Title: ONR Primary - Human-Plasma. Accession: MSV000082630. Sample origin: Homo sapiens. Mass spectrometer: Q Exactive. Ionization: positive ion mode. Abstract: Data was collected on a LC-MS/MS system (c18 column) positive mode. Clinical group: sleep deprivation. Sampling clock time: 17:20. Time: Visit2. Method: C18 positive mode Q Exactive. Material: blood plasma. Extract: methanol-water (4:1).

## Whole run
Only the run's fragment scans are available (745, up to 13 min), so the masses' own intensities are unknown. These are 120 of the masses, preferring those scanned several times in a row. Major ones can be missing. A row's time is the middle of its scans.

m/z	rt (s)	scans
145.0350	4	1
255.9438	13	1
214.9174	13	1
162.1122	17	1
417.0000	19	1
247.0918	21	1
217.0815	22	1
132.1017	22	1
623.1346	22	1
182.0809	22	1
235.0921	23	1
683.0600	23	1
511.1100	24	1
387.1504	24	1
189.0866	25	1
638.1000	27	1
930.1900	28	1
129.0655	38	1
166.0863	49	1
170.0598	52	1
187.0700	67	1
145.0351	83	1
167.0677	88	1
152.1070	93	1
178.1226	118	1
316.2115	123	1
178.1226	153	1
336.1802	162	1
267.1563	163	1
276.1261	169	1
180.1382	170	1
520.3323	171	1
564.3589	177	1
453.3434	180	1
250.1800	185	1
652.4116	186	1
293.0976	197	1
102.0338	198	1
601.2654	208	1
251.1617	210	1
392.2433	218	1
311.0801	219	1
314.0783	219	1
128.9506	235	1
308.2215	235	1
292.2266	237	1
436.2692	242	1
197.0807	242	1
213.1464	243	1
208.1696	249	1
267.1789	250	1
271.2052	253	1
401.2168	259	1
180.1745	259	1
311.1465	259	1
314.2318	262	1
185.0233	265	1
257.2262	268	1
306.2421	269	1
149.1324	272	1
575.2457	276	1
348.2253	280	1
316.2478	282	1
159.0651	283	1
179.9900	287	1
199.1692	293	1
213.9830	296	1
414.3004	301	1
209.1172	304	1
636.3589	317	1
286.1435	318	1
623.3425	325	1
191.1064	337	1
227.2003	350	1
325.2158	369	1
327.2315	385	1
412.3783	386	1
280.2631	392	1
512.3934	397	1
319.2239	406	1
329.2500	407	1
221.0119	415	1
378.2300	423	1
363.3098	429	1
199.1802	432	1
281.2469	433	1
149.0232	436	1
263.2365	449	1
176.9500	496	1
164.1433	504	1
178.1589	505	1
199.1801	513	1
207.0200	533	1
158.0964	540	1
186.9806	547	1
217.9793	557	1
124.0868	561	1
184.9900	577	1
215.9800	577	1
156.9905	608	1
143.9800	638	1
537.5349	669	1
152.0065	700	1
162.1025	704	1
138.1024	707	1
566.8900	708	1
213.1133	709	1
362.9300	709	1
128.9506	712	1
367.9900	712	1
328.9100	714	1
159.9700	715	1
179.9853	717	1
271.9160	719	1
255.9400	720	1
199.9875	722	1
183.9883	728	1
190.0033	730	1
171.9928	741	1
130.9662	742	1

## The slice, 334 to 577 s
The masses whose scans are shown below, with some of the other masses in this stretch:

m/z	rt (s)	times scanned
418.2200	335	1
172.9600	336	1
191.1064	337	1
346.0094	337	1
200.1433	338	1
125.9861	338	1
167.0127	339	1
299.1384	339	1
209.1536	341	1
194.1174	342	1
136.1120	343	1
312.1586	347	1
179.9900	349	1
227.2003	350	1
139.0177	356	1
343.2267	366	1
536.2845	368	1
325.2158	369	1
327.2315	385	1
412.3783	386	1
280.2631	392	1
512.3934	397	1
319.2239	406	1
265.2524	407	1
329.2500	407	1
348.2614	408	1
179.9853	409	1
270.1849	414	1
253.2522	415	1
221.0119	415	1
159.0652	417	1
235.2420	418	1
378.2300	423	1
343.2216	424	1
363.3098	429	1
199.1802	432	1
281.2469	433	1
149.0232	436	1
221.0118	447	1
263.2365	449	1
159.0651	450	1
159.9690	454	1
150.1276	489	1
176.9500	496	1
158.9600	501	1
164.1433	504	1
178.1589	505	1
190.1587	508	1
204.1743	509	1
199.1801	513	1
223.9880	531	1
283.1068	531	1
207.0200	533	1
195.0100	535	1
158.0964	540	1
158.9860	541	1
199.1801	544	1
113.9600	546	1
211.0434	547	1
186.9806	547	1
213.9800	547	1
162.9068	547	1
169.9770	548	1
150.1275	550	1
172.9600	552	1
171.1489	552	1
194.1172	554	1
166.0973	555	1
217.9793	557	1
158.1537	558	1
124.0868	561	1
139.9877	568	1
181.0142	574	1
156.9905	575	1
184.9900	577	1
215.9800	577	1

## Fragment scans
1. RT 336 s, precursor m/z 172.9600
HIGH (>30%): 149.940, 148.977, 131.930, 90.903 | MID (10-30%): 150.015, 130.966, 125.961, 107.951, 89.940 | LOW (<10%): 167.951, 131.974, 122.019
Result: Reads as inorganic or metal-containing ion.

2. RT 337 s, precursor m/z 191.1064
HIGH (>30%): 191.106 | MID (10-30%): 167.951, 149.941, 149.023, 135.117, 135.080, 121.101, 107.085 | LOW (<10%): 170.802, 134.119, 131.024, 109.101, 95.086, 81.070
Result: Ion C12H15O2+, likely [M+H]+ of C12H14O2; structure open.
Possible structures for C12H14O2 [M+H]+ (probability): Benzyl trans-2-methyl-2-butenoate, CC=C(C)C(=O)OCc1ccccc1 (32%) | CC1=C(C=O)C=CCC2CCOC2=C1 (7%) | 2-phenylmethoxy-3,6-dihydro-2H-pyran, C1=CCC(OCc2ccccc2)OC1 (5%) | not listed (56%)
Fragment ions: 81.070 = C6H9+ | 95.086 = C7H11+ loss of C5H4O2 | 107.085 = C8H11+ loss of C4H4O2 | 109.101 = C8H13+ loss of C4H2O2 | 121.101 = C9H13+ loss of C3H2O2 | 135.080 = C9H11O+ loss of C3H4O | 135.117 = C10H15+ loss of C2O2 | 191.106 = C12H15O2+ (precursor)

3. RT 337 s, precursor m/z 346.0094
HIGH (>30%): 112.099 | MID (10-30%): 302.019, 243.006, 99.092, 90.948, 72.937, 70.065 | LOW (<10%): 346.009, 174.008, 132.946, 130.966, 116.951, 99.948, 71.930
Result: Low-mass fragments fit 99.092 C5H11N2+, 70.065 C4H8N+. Commonly read as 70.065 (proline immonium), though other structures fit.

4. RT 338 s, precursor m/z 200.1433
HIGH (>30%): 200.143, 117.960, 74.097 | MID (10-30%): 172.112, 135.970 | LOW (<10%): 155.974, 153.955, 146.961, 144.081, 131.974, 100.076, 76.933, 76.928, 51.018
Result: Composition C14H18N+; not identified further. This scan alone may not settle the call.

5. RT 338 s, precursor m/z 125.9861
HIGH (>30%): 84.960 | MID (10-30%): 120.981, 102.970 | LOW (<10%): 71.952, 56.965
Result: Reads as calcium adduct ion (CaC3H4NO2+).

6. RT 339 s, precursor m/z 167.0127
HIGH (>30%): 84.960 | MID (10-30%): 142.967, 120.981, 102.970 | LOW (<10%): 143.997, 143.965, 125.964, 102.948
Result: Reads as inorganic or metal-containing ion.

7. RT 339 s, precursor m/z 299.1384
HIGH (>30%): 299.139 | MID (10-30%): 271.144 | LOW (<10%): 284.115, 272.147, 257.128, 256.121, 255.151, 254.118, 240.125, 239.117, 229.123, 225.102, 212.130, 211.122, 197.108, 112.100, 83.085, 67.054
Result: Best ion formula, uncertain: C17H19N2O3+. This scan alone may not settle the call.
Fragment ions: 67.054 = C5H7+ | 83.085 = C6H11+ | 197.108 = C13H13N2+ | 212.130 = C14H16N2+• | 225.102 = C14H13N2O+ loss of C3H6O2 | 229.123 = C15H17O2+ loss of C2H2N2O | 239.117 = C15H15N2O+ loss of C2H4O2 | 240.125 = C15H16N2O+• | 254.118 = C16H16NO2+ loss of CH3NO | 256.121 = C15H16N2O2+• | 257.128 = C15H17N2O2+ loss of C2H2O | 271.144 = C16H19N2O2+ loss of CO | 284.115 = C16H16N2O3+• | 299.139 = C17H19N2O3+ (precursor)

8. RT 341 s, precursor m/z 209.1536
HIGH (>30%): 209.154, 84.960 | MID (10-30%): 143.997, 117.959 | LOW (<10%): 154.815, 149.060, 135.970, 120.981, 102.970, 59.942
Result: Best ion formula, uncertain: C13H21O2+. This scan alone may not settle the call.

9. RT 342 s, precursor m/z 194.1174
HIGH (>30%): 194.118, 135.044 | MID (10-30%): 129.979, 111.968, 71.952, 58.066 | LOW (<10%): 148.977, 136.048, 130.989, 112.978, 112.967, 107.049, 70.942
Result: Ion C11H16NO2+, likely [M]+ of C11H16NO2; structure open.
Possible structures for C11H16NO2 [M]+ (probability): (4-carboxyphenyl)methyl-trimethylazanium, C[N+](C)(C)Cc1ccc(C(=O)O)cc1 (48%) | (3-carboxyphenyl)methyl-trimethylazanium, C[N+](C)(C)Cc1cccc(C(=O)O)c1 (3%) | not listed (49%)
Fragment ions: 58.066 = C3H8N+ | 107.049 = C7H7O+ loss of C4H9NO | 135.044 = C8H7O2+ loss of C3H9N | 194.118 = C11H16NO2+ (precursor)

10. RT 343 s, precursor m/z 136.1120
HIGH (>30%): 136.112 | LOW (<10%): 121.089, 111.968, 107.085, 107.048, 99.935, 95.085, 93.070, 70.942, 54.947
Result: Composition C9H14N+; not identified further.

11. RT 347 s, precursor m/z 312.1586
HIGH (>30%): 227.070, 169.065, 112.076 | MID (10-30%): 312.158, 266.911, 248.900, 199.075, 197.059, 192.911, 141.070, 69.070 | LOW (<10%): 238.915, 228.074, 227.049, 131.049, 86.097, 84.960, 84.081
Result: Tentatively Piperettine, O=C(C=CC=CC=Cc1ccc2c(c1)OCO2)N1CCCCC1 (C19H21NO3, [M+H]+). Class: Benzodioxoles.
Possible structures for C19H21NO3 [M+H]+ (probability): Piperettine, O=C(C=CC=CC=Cc1ccc2c(c1)OCO2)N1CCCCC1 (70%) | not listed (30%)
Fragment ions: 69.070 = C5H9+ | 84.081 = C5H10N+ | 86.097 = C5H12N+ | 112.076 = C6H10NO+ | 131.049 = C9H7O+ | 141.070 = C11H9+ | 169.065 = C12H9O+ | 197.059 = C13H9O2+ | 199.075 = C13H11O2+ | 227.070 = C14H11O3+ loss of C5H11N | 312.158 = C19H22NO3+ (precursor)

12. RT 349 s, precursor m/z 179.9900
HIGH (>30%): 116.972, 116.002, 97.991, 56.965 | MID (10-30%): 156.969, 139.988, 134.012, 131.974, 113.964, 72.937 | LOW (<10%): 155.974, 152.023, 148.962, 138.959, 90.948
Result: Reads as inorganic or metal-containing ion.

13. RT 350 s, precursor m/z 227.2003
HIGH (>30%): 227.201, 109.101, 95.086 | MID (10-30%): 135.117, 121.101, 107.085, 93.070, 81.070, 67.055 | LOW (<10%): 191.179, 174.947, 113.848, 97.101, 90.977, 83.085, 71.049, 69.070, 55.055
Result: Ion C14H27O2+, likely [M+H]+ of C14H26O2; structure open.
Possible structures for C14H26O2 [M+H]+ (probability): oxacyclopentadecan-8-one, O=C1CCCCCCCOCCCCCC1 (6%) | 14-hydroxytetradec-9-en-2-one, CC(=O)CCCCCCC=CCCCCO (5%) | tetradeca-5,9-diene-1,14-diol, OCCCCC=CCCC=CCCCCO (4%) | not listed (85%)
Fragment ions: 55.055 = C4H7+ | 67.055 = C5H7+ | 69.070 = C5H9+ | 71.049 = C4H7O+ | 81.070 = C6H9+ | 83.085 = C6H11+ | 93.070 = C7H9+ | 95.086 = C7H11+ | 97.101 = C7H13+ | 107.085 = C8H11+ | 109.101 = C8H13+ | 121.101 = C9H13+ | 191.179 = C14H23+ loss of 2 H2O | 227.201 = C14H27O2+ (precursor)

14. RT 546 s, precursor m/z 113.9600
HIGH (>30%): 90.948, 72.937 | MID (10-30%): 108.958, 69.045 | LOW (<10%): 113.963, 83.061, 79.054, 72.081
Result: Reads as inorganic or metal-containing ion. This scan alone may not settle the call.

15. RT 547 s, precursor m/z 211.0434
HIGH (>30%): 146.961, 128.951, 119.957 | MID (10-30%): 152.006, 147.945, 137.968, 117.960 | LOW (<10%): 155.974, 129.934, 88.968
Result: Reads as inorganic or metal-containing ion.

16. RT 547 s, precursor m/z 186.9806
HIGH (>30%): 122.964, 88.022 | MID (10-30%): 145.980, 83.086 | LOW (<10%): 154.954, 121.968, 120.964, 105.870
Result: Reads as inorganic or metal-containing ion. This scan alone may not settle the call.

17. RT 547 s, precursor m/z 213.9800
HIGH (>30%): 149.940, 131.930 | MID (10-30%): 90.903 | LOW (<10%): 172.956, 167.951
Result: Reads as inorganic or metal-containing ion.

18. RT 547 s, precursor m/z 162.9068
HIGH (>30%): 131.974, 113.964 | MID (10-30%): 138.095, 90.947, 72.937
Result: Reads as inorganic or metal-containing ion.

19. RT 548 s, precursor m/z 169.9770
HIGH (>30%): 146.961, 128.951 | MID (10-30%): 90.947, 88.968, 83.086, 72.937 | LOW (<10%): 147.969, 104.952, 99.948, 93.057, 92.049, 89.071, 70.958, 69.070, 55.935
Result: Reads as inorganic or metal-containing ion.

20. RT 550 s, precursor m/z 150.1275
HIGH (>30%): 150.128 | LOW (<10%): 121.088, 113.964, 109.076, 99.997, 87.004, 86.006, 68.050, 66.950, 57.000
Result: Composition C10H16N+; not identified further.

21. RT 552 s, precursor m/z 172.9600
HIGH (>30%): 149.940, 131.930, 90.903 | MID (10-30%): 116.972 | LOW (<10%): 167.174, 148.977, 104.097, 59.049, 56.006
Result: Reads as inorganic or metal-containing ion.

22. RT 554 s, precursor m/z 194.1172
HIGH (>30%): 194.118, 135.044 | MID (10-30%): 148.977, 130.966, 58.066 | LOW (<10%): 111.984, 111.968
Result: Tentatively (4-carboxyphenyl)methyl-trimethylazanium, C[N+](C)(C)Cc1ccc(C(=O)O)cc1 (C11H16NO2, [M]+).
Possible structures for C11H16NO2 [M]+ (probability): (4-carboxyphenyl)methyl-trimethylazanium, C[N+](C)(C)Cc1ccc(C(=O)O)cc1 (51%) | not listed (49%)
Fragment ions: 58.066 = C3H8N+ | 135.044 = C8H7O2+ loss of C3H9N | 194.118 = C11H16NO2+ (precursor)

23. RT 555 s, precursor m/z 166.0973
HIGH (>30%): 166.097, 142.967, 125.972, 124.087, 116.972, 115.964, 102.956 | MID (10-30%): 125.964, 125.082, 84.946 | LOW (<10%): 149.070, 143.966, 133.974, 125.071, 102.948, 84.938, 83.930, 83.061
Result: Composition C8H12N3O+; not identified further. Much of the strong signal is not assigned to this ion.

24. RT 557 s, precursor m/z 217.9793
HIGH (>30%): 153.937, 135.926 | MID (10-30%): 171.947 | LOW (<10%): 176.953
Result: Reads as inorganic or metal-containing ion.

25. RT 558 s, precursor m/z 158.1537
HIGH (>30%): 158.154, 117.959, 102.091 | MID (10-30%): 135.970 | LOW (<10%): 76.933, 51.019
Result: Ion C9H20NO+, likely [M+H]+ of C9H19NO; structure open.

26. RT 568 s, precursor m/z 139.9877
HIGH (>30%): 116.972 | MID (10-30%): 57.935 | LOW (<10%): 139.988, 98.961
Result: Reads as inorganic or metal-containing ion.

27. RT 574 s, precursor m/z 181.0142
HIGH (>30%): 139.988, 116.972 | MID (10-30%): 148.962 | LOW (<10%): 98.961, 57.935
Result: Reads as inorganic or metal-containing ion.

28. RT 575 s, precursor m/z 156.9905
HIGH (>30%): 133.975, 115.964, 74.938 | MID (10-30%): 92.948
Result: Reads as inorganic or metal-containing ion.

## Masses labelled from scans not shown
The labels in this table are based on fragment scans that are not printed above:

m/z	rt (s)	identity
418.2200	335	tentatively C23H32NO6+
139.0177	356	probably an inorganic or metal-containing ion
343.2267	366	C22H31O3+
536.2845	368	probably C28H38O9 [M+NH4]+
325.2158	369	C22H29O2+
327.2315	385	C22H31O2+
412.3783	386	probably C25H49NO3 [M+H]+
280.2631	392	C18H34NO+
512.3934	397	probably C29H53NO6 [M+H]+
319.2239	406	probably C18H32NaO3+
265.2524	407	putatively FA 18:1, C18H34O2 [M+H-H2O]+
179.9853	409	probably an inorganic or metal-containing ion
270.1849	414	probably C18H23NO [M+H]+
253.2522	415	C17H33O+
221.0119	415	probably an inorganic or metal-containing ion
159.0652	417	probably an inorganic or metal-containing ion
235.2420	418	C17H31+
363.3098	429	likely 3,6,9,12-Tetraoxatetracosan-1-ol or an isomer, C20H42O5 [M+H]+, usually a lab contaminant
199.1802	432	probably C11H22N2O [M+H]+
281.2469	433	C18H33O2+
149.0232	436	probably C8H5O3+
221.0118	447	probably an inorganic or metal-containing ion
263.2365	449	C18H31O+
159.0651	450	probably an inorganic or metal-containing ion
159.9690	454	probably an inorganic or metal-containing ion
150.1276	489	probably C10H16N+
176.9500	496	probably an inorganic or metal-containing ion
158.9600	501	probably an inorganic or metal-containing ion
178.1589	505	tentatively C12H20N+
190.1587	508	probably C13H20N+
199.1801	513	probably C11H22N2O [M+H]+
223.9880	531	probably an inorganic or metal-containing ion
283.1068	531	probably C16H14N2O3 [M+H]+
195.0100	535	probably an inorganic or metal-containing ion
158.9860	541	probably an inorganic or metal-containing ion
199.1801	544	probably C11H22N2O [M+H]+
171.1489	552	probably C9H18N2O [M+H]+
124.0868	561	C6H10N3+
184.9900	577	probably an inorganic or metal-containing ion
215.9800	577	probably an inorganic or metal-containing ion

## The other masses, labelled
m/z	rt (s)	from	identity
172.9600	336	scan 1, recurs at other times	probably an inorganic or metal-containing ion (perhaps background, or a peak's tail)
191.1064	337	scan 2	probably C12H14O2 [M+H]+
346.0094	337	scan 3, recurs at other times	unlabelled (perhaps background, or a peak's tail)
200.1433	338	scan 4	probably C14H18N+
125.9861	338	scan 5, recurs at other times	probably a calcium adduct ion (perhaps background, or a peak's tail)
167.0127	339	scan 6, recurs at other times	probably an inorganic or metal-containing ion (perhaps background, or a peak's tail)
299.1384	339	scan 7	tentatively C17H19N2O3+
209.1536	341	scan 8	tentatively C13H21O2+
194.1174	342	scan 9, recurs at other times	probably C11H16NO2 [M]+ (perhaps background, or a peak's tail)
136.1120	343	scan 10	probably C9H14N+
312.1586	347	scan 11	tentatively Piperettine, C19H21NO3 [M+H]+
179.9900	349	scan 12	probably an inorganic or metal-containing ion
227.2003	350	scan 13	probably C14H26O2 [M+H]+
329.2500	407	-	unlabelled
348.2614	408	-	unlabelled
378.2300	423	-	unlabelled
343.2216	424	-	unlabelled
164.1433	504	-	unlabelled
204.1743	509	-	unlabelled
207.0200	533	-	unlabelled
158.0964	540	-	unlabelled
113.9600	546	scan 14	probably an inorganic or metal-containing ion
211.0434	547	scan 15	probably an inorganic or metal-containing ion
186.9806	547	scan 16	probably an inorganic or metal-containing ion
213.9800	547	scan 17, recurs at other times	probably an inorganic or metal-containing ion (perhaps background, or a peak's tail)
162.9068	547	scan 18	probably an inorganic or metal-containing ion
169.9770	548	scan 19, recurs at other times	probably an inorganic or metal-containing ion (perhaps background, or a peak's tail)
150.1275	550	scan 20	probably C10H16N+
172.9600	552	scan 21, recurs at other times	probably an inorganic or metal-containing ion (perhaps background, or a peak's tail)
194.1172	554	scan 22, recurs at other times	tentatively (4-carboxyphenyl)methyl-trimethylazanium, C11H16NO2 [M]+, usually a lab contaminant (perhaps background, or a peak's tail)
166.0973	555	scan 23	probably C8H12N3O+ (the spectrum may be mixed)
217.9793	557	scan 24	probably an inorganic or metal-containing ion
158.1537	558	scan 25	probably C9H19NO [M+H]+
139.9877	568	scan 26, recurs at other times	probably an inorganic or metal-containing ion (perhaps background, or a peak's tail)
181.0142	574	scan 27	probably an inorganic or metal-containing ion
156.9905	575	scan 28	probably an inorganic or metal-containing ion